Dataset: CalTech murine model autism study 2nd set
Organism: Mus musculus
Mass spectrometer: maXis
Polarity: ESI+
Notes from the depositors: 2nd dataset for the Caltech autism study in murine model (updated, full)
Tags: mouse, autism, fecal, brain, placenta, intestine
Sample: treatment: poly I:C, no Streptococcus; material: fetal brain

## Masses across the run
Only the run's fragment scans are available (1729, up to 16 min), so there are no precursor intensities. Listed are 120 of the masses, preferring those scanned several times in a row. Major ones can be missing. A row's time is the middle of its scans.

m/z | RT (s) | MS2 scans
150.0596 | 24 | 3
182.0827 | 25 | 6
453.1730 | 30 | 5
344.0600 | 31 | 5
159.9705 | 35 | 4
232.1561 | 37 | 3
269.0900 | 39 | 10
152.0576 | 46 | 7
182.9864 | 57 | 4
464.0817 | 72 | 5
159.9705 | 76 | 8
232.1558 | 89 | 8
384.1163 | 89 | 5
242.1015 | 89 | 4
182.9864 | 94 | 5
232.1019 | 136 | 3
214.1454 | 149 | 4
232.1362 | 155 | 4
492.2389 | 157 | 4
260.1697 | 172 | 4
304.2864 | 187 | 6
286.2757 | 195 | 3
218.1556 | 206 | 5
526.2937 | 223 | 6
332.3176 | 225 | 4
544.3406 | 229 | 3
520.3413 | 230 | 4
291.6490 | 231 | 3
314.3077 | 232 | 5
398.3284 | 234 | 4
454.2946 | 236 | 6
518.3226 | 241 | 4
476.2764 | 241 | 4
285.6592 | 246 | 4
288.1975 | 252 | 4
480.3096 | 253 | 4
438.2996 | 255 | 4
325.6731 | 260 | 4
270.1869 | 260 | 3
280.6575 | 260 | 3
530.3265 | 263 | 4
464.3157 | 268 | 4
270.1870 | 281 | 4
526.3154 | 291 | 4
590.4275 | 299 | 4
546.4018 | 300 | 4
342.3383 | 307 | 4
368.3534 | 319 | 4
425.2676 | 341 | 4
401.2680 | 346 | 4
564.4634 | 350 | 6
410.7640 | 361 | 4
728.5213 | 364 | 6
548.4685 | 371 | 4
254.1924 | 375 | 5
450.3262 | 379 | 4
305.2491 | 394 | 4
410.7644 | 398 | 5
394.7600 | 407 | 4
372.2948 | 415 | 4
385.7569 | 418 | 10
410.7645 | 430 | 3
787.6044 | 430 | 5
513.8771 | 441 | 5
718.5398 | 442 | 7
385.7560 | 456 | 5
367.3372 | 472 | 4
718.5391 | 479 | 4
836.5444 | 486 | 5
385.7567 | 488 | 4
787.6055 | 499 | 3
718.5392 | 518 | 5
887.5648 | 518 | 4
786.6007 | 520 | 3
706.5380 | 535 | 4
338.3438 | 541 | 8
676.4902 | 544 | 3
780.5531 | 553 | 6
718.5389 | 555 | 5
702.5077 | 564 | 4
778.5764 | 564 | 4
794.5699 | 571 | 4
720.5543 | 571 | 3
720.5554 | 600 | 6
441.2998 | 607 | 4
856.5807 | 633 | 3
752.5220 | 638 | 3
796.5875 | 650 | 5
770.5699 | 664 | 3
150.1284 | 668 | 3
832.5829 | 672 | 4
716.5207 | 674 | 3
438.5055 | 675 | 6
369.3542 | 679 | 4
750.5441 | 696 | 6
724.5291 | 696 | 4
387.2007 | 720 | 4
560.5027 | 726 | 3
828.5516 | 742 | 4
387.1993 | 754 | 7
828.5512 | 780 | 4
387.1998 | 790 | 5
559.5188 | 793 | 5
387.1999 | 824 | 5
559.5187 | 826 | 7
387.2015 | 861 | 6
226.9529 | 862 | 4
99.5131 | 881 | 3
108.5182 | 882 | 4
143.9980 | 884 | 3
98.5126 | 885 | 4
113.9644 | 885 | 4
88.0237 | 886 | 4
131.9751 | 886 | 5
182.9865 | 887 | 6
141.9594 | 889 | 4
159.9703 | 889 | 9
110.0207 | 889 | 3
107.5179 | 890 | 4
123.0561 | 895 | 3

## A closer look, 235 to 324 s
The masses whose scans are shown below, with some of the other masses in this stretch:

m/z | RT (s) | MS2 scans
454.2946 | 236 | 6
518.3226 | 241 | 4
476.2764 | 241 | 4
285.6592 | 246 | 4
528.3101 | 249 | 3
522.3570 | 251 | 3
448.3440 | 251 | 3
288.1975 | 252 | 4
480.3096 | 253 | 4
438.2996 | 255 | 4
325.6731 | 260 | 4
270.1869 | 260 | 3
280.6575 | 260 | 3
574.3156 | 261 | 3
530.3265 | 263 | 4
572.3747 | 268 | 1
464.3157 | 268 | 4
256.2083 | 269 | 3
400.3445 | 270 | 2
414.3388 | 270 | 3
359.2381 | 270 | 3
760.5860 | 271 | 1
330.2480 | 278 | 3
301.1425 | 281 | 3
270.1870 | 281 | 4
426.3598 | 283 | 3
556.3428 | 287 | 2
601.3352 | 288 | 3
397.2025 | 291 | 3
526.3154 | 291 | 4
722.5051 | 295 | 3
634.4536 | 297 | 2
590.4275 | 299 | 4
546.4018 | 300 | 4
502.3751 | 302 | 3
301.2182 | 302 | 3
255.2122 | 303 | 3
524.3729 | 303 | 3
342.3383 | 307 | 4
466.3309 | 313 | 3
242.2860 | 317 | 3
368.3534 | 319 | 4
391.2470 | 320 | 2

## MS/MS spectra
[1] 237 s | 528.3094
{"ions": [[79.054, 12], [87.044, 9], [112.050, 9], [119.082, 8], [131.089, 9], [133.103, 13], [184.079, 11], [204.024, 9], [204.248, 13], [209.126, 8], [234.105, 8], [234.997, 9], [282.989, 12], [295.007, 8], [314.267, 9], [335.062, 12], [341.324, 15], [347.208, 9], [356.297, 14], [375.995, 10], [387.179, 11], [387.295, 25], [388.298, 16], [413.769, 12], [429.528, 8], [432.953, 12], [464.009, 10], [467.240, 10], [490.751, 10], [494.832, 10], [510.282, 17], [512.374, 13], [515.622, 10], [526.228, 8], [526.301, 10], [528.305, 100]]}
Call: The ion is best explained as C27H47NO7P+.
Annotated peaks: 528.305 = C27H47NO7P+ (precursor) | 388.298 = C21H43NO3P+ (C6H4O4 lost) | 387.295 = C25H39O3+ (C2H8NO4P lost) | 356.297 = C24H38NO+ (C3H9O6P lost) | 341.324 = C25H41+ (C2H6NO7P lost) | 133.103 = C10H13+ | 87.044 = C4H7O2+ | 79.054 = C6H7+

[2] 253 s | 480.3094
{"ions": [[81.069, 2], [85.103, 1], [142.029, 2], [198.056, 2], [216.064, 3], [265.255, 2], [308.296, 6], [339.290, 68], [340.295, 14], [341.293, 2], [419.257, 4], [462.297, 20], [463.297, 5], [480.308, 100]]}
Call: Fragments are those of a lysophosphatidylethanolamine. Mass fits LPE 18:1, C23H46NO7P, as [M+H]+. Double-bond position and branching are not determined.
Annotated peaks: 480.308 = C23H47NO7P+ (precursor) | 462.297 = C23H45NO6P+ (H2O lost) | 419.257 = C21H40O6P+ (C2H7NO lost) | 339.290 = C21H39O3+ (C2H8NO4P lost) | 308.296 = C20H38NO+ (C3H9O6P lost) | 216.064 = C5H15NO6P+

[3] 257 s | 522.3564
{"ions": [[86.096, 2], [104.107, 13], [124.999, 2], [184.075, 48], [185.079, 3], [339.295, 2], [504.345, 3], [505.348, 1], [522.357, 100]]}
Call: Level 3: LPC 18:1 | C26H52NO7P | [M+H]+.
Annotated peaks: 522.357 = C26H53NO7P+ (precursor) | 504.345 = C26H51NO6P+ (H2O lost) | 184.075 = C5H15NO4P+ | 124.999 = C2H6O4P+ | 104.107 = C5H14NO+

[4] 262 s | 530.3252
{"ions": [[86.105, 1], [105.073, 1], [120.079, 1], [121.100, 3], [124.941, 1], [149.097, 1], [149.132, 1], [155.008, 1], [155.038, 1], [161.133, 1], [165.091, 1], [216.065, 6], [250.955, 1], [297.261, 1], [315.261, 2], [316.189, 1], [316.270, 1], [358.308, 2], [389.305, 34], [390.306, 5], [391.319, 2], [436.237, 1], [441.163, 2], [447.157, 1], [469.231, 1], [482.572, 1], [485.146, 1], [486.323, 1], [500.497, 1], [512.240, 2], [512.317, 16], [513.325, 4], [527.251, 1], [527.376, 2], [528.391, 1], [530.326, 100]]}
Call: lysophosphatidylethanolamine; LPE 22:4; C27H48NO7P; [M+H]+.
Annotated peaks: 530.326 = C27H49NO7P+ (precursor) | 512.317 = C27H47NO6P+ (H2O lost) | 391.319 = C25H43O3+ (C2H6NO4P lost) | 389.305 = C25H41O3+ (C2H8NO4P lost) | 161.133 = C12H17+

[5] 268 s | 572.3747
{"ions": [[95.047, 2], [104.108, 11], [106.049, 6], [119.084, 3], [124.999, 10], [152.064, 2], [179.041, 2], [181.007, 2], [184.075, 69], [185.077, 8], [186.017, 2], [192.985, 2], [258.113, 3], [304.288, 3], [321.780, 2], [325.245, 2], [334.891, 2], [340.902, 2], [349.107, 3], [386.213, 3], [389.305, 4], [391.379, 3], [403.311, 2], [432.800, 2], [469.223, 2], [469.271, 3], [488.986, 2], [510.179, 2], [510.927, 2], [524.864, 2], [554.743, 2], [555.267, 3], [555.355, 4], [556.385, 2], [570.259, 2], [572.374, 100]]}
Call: Lipid: LPC 22:4 (C30H54NO7P, [M+H]+).
Annotated peaks: 572.374 = C30H55NO7P+ (precursor) | 469.271 = C25H42O6P+ (C5H13NO lost) | 389.305 = C25H41O3+ (C5H14NO4P lost) | 386.213 = C19H33NO5P+ (C11H22O2 lost) | 304.288 = C17H38NO3+ | 106.049 = C3H8NO3+ | 104.108 = C5H14NO+

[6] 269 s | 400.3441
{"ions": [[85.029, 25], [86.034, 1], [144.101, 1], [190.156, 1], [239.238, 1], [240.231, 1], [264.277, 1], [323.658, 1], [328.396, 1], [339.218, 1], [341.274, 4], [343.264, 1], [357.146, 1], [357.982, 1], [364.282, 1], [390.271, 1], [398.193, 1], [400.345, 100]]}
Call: CAR 16:0, C23H45NO4, [M+H]+; acylcarnitine by its class-specific fragments.
Annotated peaks: 400.345 = C23H46NO4+ (precursor) | 341.274 = C20H37O4+ (C3H9N lost) | 144.101 = C7H14NO2+ | 85.029 = C4H5O2+

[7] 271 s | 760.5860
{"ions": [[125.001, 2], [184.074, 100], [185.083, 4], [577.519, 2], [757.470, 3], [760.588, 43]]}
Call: Fragments are those of a phosphatidylcholine. Mass fits PC 34:1, C42H82NO8P, as [M+H]+.
Annotated peaks: 760.588 = C42H83NO8P+ (precursor) | 184.074 = C5H15NO4P+

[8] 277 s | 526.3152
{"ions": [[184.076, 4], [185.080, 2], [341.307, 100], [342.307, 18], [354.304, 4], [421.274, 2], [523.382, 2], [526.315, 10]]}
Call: Ion formula C24H49NO9P+; adduct and structure open. Likely class: Glycerophospholipids.
Annotated peaks: 526.315 = C24H49NO9P+ (precursor) | 341.307 = C21H41O3+ (C3H8NO6P lost)

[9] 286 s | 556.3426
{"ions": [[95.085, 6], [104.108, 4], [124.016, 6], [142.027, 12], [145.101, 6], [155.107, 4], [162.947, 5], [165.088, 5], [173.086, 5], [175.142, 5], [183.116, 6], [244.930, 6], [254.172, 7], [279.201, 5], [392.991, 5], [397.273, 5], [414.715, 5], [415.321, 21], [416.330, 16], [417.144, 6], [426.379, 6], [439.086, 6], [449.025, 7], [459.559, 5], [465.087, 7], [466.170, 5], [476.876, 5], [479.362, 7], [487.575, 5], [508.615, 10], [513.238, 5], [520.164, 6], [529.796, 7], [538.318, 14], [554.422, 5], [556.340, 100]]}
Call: lysophosphatidylethanolamine; LPE 24:5; C29H50NO7P; [M+H]+.
Annotated peaks: 556.340 = C29H51NO7P+ (precursor) | 416.330 = C23H47NO3P+ (C6H4O4 lost) | 415.321 = C27H43O3+ (C2H8NO4P lost) | 155.107 = C9H15O2+ | 145.101 = C11H13+ | 142.027 = C2H9NO4P+ | 124.016 = C2H7NO3P+ | 95.085 = C7H11+

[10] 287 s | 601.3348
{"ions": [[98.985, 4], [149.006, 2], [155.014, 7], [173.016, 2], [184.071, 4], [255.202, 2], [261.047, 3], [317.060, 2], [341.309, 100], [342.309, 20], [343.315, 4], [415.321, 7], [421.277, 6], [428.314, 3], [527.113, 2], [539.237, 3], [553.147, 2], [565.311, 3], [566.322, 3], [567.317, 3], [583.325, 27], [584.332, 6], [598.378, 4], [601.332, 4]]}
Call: Lipid LPI 18:0 (C27H53O12P, [M+H]+); chains and positions are not fixed.
Annotated peaks: 601.332 = C27H54O12P+ (precursor) | 583.325 = C27H52O11P+ (H2O lost) | 421.277 = C21H42O6P+ (C6H12O6 lost) | 341.309 = C21H41O3+

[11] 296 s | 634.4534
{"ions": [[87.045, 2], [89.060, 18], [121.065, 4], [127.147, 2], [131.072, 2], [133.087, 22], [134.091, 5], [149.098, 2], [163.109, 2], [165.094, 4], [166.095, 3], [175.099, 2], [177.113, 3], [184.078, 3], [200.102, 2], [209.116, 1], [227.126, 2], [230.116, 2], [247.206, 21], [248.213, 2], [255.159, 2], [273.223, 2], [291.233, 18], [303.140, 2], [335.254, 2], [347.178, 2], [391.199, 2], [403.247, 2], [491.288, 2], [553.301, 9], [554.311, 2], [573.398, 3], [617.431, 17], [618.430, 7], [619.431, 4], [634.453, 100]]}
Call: Ion formula C33H64NO10+; adduct and structure open. Likely class: Phenol ethers.
Annotated peaks: 634.453 = C33H64NO10+ (precursor) | 618.430 = C32H60NO10+ (CH4 lost) | 617.431 = C33H61O10+ (NH3 lost) | 573.398 = C31H57O9+ (C2H7NO lost) | 491.288 = C24H43O10+ (C9H21N lost) | 391.199 = C18H31O9+ | 303.140 = C21H19O2+ | 291.233 = C19H31O2+ | 273.223 = C19H29O+ | 255.159 = C14H23O4+ | 247.206 = C17H27O+ | 184.078 = C12H10NO+ | 177.113 = C8H17O4+ | 175.099 = C8H15O4+ | 149.098 = C10H13O+ | 133.087 = C6H13O3+ | 131.072 = C6H11O3+ | 121.065 = C8H9O+ | 89.060 = C4H9O2+ | 87.045 = C4H7O2+

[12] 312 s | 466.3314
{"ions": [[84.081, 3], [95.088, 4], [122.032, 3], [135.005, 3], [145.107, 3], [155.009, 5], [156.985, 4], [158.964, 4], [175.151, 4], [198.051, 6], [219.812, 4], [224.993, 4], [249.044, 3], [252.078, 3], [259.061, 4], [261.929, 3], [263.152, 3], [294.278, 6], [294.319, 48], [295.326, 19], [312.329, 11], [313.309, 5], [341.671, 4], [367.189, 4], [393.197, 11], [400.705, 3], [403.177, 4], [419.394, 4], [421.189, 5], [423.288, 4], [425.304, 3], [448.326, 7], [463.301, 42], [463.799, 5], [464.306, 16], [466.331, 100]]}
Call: Ion formula probably C23H49NO6P+.

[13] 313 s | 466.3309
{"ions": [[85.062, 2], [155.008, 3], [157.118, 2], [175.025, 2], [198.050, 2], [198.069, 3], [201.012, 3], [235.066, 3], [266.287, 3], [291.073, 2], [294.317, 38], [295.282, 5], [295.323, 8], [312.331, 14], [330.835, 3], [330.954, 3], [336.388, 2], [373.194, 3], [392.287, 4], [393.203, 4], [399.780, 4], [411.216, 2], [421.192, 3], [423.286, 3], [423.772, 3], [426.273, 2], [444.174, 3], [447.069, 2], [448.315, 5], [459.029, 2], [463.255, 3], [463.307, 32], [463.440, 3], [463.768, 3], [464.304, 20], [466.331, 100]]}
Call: Likely the lipid LPE O-18:1 (C23H48NO6P, [M+H]+).

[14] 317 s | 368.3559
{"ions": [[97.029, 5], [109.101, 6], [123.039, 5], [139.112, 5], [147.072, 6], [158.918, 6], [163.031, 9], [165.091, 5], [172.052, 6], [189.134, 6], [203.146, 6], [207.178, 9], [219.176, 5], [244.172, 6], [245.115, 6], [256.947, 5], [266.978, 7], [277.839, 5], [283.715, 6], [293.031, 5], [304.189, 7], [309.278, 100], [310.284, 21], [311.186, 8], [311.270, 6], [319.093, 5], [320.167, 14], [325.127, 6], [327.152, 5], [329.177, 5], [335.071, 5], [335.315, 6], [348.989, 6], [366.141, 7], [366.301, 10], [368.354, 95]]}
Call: Ion formula probably C23H46NO2+. This scan alone may not settle the call.
Annotated peaks: 368.354 = C23H46NO2+ (precursor) | 309.278 = C20H37O2+ (C3H9N lost) | 139.112 = C9H15O+ | 109.101 = C8H13+ | 97.029 = C5H5O2+

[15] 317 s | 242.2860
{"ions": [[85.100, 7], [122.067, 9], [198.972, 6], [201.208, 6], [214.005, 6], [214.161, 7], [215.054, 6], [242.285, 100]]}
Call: Ion formula probably C16H36N+. This scan alone may not settle the call.

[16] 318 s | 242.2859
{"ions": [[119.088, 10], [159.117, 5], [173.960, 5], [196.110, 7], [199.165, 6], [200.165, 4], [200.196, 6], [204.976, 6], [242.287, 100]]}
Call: Ion formula probably C16H36N+. This scan alone may not settle the call.

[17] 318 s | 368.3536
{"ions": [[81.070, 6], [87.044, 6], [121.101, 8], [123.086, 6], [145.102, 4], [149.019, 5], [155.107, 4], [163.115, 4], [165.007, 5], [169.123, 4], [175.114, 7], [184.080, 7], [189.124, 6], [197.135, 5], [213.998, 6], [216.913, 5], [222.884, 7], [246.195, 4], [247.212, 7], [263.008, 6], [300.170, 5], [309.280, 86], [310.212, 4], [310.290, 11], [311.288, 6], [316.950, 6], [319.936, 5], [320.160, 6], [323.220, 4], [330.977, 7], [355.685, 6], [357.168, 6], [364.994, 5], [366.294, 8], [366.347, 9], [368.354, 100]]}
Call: Ion formula probably C23H46NO2+.
Annotated peaks: 309.280 = C20H37O2+ (C3H9N lost) | 169.123 = C10H17O2+ (C13H29N lost) | 155.107 = C9H15O2+ | 145.102 = C11H13+ | 121.101 = C9H13+ | 87.044 = C4H7O2+ | 81.070 = C6H9+

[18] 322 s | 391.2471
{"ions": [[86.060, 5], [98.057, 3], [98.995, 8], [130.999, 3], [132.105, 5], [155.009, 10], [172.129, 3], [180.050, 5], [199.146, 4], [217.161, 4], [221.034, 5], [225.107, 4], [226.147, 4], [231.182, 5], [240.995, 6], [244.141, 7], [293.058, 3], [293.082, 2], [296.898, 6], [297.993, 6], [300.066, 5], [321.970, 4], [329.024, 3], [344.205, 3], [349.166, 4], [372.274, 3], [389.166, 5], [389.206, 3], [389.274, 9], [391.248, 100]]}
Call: Ion formula probably C21H36NaO5+. This ion alone may not settle the call.

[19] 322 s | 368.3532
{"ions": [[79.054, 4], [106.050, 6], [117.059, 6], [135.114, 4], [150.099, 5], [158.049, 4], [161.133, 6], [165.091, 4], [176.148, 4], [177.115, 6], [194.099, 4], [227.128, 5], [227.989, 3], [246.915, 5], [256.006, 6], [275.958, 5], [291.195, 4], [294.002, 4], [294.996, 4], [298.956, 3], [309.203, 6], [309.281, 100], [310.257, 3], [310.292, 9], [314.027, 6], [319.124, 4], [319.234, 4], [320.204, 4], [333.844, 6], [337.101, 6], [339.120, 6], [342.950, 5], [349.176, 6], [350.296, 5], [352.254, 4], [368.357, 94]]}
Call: Ion formula probably C23H46NO2+.
Annotated peaks: 368.357 = C23H46NO2+ (precursor) | 309.281 = C20H37O2+ (C3H9N lost) | 161.133 = C12H17+ | 79.054 = C6H7+

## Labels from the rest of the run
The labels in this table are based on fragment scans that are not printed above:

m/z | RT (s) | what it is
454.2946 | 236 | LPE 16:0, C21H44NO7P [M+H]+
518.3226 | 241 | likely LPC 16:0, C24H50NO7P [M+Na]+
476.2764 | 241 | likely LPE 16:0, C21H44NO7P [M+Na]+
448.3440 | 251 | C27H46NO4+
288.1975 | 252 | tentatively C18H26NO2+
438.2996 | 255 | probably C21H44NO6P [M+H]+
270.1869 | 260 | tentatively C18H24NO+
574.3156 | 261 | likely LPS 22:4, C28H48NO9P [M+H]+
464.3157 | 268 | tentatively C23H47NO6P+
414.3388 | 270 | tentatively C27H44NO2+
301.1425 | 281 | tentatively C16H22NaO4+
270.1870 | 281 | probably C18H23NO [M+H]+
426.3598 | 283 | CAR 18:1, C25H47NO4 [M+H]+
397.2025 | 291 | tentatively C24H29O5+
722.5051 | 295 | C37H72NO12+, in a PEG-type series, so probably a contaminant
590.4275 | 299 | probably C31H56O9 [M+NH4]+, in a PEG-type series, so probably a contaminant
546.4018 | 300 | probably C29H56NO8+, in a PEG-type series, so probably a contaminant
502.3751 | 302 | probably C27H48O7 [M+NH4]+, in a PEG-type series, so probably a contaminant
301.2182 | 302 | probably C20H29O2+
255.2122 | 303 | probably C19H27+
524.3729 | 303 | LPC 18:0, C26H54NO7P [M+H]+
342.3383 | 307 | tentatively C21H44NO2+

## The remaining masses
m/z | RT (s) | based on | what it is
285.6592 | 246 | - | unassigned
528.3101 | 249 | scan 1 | C27H47NO7P+
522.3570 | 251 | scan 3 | LPC 18:1, C26H52NO7P [M+H]+
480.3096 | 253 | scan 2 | LPE 18:1, C23H46NO7P [M+H]+
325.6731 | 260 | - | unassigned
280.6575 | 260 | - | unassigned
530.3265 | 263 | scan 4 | LPE 22:4, C27H48NO7P [M+H]+
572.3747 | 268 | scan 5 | LPC 22:4, C30H54NO7P [M+H]+
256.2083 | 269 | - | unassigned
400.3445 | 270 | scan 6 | CAR 16:0, C23H45NO4 [M+H]+
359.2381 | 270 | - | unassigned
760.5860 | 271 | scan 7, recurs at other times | PC 34:1, C42H82NO8P [M+H]+ (perhaps background, or a peak's tail)
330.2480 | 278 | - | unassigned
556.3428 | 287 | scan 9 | LPE 24:5, C29H50NO7P [M+H]+
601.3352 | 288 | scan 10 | LPI 18:0, C27H53O12P [M+H]+
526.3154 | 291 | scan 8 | C24H49NO9P+
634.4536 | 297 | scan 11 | C33H64NO10+, in a PEG-type series, so probably a contaminant
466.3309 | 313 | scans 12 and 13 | likely LPE O-18:1, C23H48NO6P [M+H]+
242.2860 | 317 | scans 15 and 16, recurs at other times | tentatively C16H36N+ (perhaps background, or a peak's tail)
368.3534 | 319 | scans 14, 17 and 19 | tentatively C23H46NO2+
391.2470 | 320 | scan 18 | tentatively C21H36NaO5+